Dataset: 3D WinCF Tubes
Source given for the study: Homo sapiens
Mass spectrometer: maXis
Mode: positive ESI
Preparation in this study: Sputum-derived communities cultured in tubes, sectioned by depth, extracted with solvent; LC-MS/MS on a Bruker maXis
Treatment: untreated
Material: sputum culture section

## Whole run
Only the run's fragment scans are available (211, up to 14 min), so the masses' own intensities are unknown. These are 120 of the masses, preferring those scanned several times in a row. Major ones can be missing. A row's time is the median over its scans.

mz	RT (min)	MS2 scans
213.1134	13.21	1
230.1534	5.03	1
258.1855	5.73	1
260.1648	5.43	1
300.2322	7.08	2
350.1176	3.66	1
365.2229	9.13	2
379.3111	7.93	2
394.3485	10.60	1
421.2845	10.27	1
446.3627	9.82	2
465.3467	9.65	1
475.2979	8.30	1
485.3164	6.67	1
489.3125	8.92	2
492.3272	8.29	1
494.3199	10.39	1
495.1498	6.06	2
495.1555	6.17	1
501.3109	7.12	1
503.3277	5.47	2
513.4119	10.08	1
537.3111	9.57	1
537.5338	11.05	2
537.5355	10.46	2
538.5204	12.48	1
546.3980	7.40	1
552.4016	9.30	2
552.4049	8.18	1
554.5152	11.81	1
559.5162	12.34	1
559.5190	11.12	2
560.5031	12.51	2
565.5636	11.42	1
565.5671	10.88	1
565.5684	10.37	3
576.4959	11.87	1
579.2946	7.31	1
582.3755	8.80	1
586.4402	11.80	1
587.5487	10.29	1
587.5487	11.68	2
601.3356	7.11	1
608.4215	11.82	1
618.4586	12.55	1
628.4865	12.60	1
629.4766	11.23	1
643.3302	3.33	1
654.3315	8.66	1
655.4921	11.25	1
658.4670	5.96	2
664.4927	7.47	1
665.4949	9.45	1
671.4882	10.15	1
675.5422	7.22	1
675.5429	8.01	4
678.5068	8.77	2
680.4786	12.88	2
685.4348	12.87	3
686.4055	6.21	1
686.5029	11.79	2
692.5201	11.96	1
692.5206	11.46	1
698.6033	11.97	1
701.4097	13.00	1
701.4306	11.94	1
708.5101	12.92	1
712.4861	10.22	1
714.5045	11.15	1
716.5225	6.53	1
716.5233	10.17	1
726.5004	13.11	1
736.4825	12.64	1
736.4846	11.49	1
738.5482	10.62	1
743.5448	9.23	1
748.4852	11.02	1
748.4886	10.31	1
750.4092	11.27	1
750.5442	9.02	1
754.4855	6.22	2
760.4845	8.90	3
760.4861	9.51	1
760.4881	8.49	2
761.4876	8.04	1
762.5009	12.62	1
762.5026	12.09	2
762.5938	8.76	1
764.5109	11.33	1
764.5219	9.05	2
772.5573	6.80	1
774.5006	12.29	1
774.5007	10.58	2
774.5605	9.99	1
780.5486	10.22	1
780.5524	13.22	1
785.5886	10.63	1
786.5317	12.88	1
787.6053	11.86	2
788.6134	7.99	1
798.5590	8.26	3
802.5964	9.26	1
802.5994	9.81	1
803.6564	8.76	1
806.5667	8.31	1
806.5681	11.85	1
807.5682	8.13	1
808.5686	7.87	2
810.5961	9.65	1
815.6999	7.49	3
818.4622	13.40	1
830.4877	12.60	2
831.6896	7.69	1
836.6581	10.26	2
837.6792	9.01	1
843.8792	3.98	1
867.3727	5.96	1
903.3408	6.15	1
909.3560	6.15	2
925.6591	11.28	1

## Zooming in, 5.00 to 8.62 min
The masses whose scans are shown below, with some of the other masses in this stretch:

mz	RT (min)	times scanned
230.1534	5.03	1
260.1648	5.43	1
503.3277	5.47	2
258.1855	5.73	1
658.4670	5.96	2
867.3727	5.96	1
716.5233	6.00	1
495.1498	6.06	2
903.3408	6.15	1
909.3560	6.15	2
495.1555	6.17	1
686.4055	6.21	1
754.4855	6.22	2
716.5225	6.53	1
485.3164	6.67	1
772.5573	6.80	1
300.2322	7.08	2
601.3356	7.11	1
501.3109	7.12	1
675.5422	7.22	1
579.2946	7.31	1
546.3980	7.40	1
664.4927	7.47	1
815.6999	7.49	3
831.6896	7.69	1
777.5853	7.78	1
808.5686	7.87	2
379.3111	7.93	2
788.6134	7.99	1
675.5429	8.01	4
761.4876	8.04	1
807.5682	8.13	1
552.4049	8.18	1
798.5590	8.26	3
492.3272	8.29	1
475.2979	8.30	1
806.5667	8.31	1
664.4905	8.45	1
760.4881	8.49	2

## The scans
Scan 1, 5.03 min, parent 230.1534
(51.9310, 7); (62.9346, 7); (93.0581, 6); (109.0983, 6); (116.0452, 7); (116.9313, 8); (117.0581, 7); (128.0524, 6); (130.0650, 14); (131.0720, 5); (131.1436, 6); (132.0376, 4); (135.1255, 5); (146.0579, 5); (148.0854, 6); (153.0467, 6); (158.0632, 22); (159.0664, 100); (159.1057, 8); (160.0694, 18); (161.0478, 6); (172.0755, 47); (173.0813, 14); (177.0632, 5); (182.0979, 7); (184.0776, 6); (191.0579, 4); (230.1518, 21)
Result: Ion C15H20NO+, likely [M+H]+ of C15H19NO; structure open.
Annotated peaks:
- m/z 230.1518 C15H20NO+ (precursor)
- m/z 172.0755 C11H10NO+ (C4H10 lost)
- m/z 130.0650 C9H8N+
Possible structures for C15H19NO [M+H]+ (probability):
- 2-(2,3-dimethylbutyl)quinoline-4-one, CC(C)C(C)Cc1cc(=O)c2ccccc2[nH]1 14%
- 2-hexyl-1H-quinolin-4-one, CCCCCCc1cc(=O)c2ccccc2[nH]1 (in silico) 10%
- none of these 76%

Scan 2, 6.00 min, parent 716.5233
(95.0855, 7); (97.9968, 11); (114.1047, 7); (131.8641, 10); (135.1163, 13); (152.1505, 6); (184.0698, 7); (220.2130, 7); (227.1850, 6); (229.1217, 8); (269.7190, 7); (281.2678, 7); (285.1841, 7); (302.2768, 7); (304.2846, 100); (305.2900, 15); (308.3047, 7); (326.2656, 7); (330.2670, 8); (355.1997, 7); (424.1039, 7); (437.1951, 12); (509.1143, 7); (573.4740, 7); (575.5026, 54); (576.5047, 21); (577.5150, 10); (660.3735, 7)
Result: Ion formula probably C39H75NO8P+. Likely class: Glycerophospholipids.
Annotated peaks:
- m/z 577.5150 C37H69O4+
- m/z 575.5026 C37H67O4+
- m/z 355.1997 C19H32O4P+
- m/z 326.2656 C19H36NO3+
- m/z 304.2846 C17H38NO3+
- m/z 229.1217 C15H17O2+
- m/z 135.1163 C10H15+
- m/z 95.0855 C7H11+

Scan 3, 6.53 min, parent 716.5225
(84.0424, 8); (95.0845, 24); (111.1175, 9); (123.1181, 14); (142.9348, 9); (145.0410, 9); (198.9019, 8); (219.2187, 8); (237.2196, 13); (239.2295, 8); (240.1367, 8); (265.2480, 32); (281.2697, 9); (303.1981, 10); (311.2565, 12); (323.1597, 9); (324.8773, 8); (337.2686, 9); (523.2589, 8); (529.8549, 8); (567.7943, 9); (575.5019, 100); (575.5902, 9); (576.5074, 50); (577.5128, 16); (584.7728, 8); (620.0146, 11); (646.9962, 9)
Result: Lipid: PE 34:2 (C39H74NO8P, [M+H]+). Only the total of carbons and double bonds is known.
Annotated peaks:
- m/z 576.5074 C33H71NO4P+
- m/z 575.5019 C37H67O4+
- m/z 323.1597 C14H28O6P+
- m/z 311.2565 C19H35O3+
- m/z 237.2196 C16H29O+
- m/z 111.1175 C8H15+
- m/z 95.0845 C7H11+

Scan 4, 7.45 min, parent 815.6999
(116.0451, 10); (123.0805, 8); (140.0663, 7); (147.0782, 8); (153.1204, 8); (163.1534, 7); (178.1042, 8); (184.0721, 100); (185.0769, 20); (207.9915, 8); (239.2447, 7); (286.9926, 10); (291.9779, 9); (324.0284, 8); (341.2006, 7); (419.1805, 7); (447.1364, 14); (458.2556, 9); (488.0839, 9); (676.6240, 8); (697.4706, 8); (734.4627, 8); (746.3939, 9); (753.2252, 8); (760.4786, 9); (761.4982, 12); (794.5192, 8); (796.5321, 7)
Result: Lipid: SM 42:1;O2 (C47H95N2O6P, [M+H]+).
Annotated peaks:
- m/z 123.0805 C8H11O+

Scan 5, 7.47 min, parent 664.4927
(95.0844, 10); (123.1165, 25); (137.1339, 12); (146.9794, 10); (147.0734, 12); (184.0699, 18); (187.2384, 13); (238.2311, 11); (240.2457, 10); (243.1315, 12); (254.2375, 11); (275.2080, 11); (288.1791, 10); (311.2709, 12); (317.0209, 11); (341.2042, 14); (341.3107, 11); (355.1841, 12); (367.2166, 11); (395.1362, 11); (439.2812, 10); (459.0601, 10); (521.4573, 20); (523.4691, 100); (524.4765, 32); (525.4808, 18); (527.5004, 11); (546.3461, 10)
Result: The ion is C35H71NO8P+. Likely class: Glycerophospholipids.
Annotated peaks:
- m/z 527.5004 C33H67O4+
- m/z 523.4691 C33H63O4+
- m/z 521.4573 C33H61O4+
- m/z 439.2812 C21H44O7P+
- m/z 311.2709 C23H35+
- m/z 288.1791 C14H26NO5+
- m/z 123.1165 C9H15+
- m/z 95.0844 C7H11+

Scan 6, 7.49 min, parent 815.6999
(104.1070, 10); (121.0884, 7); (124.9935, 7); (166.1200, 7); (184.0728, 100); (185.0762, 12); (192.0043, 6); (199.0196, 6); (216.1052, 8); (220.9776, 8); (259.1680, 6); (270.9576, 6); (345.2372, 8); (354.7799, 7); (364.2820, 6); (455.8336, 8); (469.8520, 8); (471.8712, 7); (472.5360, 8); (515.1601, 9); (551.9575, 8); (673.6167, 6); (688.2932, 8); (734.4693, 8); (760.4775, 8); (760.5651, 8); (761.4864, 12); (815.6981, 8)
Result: SM 42:1;O2, C47H95N2O6P, [M+H]+; sphingomyelin by its class-specific fragments.
Annotated peaks:
- m/z 815.6981 C47H96N2O6P+ (precursor)
- m/z 364.2820 C22H38NO3+
- m/z 259.1680 C17H23O2+
- m/z 192.0043 C5H7NO5P+
- m/z 104.1070 C5H14NO+

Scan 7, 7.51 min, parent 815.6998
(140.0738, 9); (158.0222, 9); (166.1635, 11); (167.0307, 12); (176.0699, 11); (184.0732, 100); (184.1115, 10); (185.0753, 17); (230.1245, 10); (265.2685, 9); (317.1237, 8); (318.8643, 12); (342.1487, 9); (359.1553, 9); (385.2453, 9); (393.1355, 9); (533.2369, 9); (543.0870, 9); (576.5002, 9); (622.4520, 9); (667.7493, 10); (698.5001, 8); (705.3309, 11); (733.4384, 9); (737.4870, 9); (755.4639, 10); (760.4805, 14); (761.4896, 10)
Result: [M+H]+ of SM 42:1;O2, C47H95N2O6P (rule-based lipid annotation).
Annotated peaks:
- m/z 184.1115 C13H14N+
- m/z 176.0699 C10H10NO2+

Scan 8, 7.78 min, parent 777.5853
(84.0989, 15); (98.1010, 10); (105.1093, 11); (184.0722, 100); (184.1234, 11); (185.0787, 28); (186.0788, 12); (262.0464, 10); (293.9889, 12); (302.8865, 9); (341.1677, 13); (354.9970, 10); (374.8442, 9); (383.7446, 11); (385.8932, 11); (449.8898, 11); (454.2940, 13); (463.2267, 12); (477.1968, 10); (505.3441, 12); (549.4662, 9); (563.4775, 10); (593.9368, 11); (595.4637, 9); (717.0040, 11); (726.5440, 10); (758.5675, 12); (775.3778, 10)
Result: Ion formula probably C45H82N2O6P+. This scan alone may not settle the call.

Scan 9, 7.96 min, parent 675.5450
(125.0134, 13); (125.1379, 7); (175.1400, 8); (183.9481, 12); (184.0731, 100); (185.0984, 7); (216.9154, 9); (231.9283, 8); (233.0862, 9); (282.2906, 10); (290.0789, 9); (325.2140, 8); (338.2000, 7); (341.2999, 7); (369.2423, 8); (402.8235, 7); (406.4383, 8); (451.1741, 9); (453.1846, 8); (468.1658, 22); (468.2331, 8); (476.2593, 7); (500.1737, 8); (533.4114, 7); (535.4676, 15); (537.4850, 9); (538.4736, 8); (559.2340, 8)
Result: Level 3: SM 32:1;O2 | C37H75N2O6P | [M+H]+.
Annotated peaks:
- m/z 406.4383 C28H56N+

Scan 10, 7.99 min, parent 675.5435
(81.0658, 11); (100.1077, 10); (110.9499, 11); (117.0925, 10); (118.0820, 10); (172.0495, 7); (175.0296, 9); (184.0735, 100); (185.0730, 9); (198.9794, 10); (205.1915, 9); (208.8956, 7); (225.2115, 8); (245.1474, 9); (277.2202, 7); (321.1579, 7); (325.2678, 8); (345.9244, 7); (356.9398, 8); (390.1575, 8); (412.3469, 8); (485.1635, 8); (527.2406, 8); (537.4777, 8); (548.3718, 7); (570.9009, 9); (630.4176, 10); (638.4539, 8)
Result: Fragments are those of a sphingomyelin. Mass fits SM 32:1;O2, C37H75N2O6P, as [M+H]+.
Annotated peaks:
- m/z 205.1915 C10H25N2O2+

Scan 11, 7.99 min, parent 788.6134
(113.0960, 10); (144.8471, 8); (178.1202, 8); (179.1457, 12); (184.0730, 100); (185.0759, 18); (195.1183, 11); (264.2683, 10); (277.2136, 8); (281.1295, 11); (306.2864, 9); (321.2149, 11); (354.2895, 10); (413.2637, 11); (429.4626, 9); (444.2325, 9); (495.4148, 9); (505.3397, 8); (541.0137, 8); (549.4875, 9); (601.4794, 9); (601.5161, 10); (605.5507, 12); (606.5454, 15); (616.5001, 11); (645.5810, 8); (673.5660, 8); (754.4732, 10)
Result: Fragments are those of a phosphatidylcholine. Mass fits PC 36:1, C44H86NO8P, as [M+H]+.
Annotated peaks:
- m/z 673.5660 C43H78O3P+
- m/z 645.5810 C42H77O4+
- m/z 616.5001 C35H71NO5P+
- m/z 606.5454 C38H72NO4+
- m/z 605.5507 C39H73O4+
- m/z 549.4875 C35H65O4+
- m/z 495.4148 C27H60O5P+
- m/z 277.2136 C18H29O2+
- m/z 264.2683 C18H34N+
- m/z 113.0960 C7H13O+

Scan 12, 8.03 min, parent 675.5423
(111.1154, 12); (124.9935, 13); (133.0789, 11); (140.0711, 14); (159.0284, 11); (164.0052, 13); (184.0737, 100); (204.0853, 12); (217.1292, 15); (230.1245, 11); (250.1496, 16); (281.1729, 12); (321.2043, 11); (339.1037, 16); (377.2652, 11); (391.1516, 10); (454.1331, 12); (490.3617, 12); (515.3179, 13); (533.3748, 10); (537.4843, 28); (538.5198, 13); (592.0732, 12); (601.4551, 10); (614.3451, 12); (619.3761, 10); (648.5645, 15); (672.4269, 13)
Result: sphingomyelin; SM 32:1;O2; C37H75N2O6P; [M+H]+. Sum composition; the individual chains are not resolved.
Annotated peaks:
- m/z 601.4551 C34H66O6P+ (C3H10N2 lost)
- m/z 538.5198 C34H68NO3+
- m/z 490.3617 C26H53NO5P+
- m/z 140.0711 C7H10NO2+
- m/z 111.1154 C8H15+

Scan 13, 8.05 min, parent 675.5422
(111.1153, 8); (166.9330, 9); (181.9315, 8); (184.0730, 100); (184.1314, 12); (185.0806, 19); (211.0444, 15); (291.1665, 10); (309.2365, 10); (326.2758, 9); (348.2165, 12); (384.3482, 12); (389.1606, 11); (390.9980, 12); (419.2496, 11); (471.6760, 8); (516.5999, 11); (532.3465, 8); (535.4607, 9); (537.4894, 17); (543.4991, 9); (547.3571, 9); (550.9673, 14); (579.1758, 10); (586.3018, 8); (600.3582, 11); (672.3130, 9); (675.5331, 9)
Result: Fragments are those of a sphingomyelin. Mass fits SM 32:1;O2, C37H75N2O6P, as [M+H]+.
Annotated peaks:
- m/z 675.5331 C37H76N2O6P+ (precursor)
- m/z 384.3482 C23H46NO3+
- m/z 184.1314 C10H18NO2+
- m/z 111.1153 C8H15+

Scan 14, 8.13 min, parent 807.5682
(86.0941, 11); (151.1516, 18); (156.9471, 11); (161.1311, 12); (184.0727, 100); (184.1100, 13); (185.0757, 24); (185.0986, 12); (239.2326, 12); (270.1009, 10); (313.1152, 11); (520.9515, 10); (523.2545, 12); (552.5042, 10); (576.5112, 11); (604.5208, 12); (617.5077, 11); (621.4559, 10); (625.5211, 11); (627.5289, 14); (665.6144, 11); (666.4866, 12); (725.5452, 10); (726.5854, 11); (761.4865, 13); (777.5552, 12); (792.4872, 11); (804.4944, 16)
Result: A weak lead: PC 38:6, C46H80NO8P, [M+H]+. What was isolated is the M+1 isotope of that ion.

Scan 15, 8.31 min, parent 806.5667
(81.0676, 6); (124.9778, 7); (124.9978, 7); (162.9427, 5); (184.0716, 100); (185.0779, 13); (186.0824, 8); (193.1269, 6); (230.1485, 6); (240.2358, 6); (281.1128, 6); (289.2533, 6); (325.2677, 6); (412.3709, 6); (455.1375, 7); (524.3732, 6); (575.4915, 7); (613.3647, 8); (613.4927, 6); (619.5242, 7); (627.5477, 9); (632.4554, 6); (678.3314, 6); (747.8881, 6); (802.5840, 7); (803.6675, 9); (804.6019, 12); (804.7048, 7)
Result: [M+H]+ of PC 38:6, C46H80NO8P (rule-based lipid annotation).
Annotated peaks:
- m/z 289.2533 C20H33O+
- m/z 281.1128 C11H22O6P+
- m/z 162.9427 C3O6P+

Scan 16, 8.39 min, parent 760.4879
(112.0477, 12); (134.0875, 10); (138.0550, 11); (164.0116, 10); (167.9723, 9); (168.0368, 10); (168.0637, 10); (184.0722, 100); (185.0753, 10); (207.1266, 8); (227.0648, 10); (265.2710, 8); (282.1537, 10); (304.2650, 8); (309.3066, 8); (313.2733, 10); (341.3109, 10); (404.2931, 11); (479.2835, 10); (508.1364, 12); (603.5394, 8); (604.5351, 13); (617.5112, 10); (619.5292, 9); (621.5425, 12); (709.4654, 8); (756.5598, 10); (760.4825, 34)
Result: Precursor ion composition C43H71NO8P+; no structure assigned.
Annotated peaks:
- m/z 760.4825 C43H71NO8P+ (precursor)
- m/z 617.5112 C39H69O5+
- m/z 313.2733 C19H37O3+
- m/z 304.2650 C20H34NO+
- m/z 168.0637 C8H10NO3+
- m/z 138.0550 C7H8NO2+

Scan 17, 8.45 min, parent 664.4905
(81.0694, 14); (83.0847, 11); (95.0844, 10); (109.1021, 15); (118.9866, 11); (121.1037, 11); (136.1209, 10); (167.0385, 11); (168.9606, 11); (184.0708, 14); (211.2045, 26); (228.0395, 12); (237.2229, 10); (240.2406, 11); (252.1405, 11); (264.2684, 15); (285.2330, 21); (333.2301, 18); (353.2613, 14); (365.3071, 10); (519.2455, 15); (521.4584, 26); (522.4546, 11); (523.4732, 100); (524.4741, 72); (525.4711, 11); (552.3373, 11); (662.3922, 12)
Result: The ion is C35H71NO8P+. Likely class: Glycerophospholipids.
Annotated peaks:
- m/z 523.4732 C33H63O4+
- m/z 521.4584 C33H61O4+
- m/z 264.2684 C18H34N+
- m/z 228.0395 C9H11NO4P+
- m/z 211.2045 C14H27O+
- m/z 109.1021 C8H13+
- m/z 95.0844 C7H11+
- m/z 83.0847 C6H11+
- m/z 81.0694 C6H9+

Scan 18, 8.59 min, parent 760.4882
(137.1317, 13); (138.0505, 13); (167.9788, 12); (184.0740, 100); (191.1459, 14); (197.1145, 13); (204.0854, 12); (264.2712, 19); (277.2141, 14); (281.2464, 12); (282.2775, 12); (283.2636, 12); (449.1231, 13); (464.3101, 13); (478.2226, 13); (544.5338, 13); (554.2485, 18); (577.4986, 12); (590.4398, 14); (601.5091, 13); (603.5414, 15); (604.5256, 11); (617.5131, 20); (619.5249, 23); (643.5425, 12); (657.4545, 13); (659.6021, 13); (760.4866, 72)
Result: Level 4: C43H71NO8P+.
Annotated peaks:
- m/z 760.4866 C43H71NO8P+ (precursor)
- m/z 657.4545 C43H61O5+
- m/z 617.5131 C39H69O5+
- m/z 283.2636 C18H35O2+
- m/z 282.2775 C18H36NO+
- m/z 281.2464 C18H33O2+
- m/z 277.2141 C18H29O2+
- m/z 204.0854 C8H14NO5+
- m/z 137.1317 C10H17+

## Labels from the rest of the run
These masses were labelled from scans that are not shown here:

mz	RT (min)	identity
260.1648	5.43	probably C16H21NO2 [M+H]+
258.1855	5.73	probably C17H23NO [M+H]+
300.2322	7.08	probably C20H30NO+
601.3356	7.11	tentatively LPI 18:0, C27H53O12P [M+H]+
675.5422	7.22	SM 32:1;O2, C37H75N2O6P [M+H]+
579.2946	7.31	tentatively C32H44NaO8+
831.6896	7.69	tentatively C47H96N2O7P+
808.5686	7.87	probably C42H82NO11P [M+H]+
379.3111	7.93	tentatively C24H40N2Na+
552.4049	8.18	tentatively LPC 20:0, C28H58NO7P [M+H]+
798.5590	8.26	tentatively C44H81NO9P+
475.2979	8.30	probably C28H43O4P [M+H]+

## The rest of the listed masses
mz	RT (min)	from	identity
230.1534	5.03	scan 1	probably C15H19NO [M+H]+
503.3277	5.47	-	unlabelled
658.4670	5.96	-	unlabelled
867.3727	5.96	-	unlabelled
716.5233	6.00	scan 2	tentatively C39H75NO8P+
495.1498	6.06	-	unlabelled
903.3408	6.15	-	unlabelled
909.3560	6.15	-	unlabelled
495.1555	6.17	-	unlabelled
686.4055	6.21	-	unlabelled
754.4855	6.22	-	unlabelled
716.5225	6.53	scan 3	PE 34:2, C39H74NO8P [M+H]+
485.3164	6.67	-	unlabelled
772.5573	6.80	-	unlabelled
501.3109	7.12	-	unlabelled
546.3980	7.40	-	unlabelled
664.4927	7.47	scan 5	C35H71NO8P+
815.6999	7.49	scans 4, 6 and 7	SM 42:1;O2, C47H95N2O6P [M+H]+
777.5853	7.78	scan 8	tentatively C45H82N2O6P+
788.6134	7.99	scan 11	PC 36:1, C44H86NO8P [M+H]+
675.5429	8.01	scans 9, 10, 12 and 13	SM 32:1;O2, C37H75N2O6P [M+H]+
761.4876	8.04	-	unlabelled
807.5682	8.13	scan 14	perhaps an isotope peak of C46H81NO8P+
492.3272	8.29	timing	probably [M+NH4]+ of the molecule that gives 475.2979 (C28H43O4P)
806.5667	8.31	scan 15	PC 38:6, C46H80NO8P [M+H]+
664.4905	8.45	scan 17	C35H71NO8P+
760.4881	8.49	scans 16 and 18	C43H71NO8P+

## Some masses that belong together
- At 8.30 min, 2 masses probably come from one molecule, C28H43O4P: 475.2979 [M+H]+ and 492.3272 [M+NH4]+.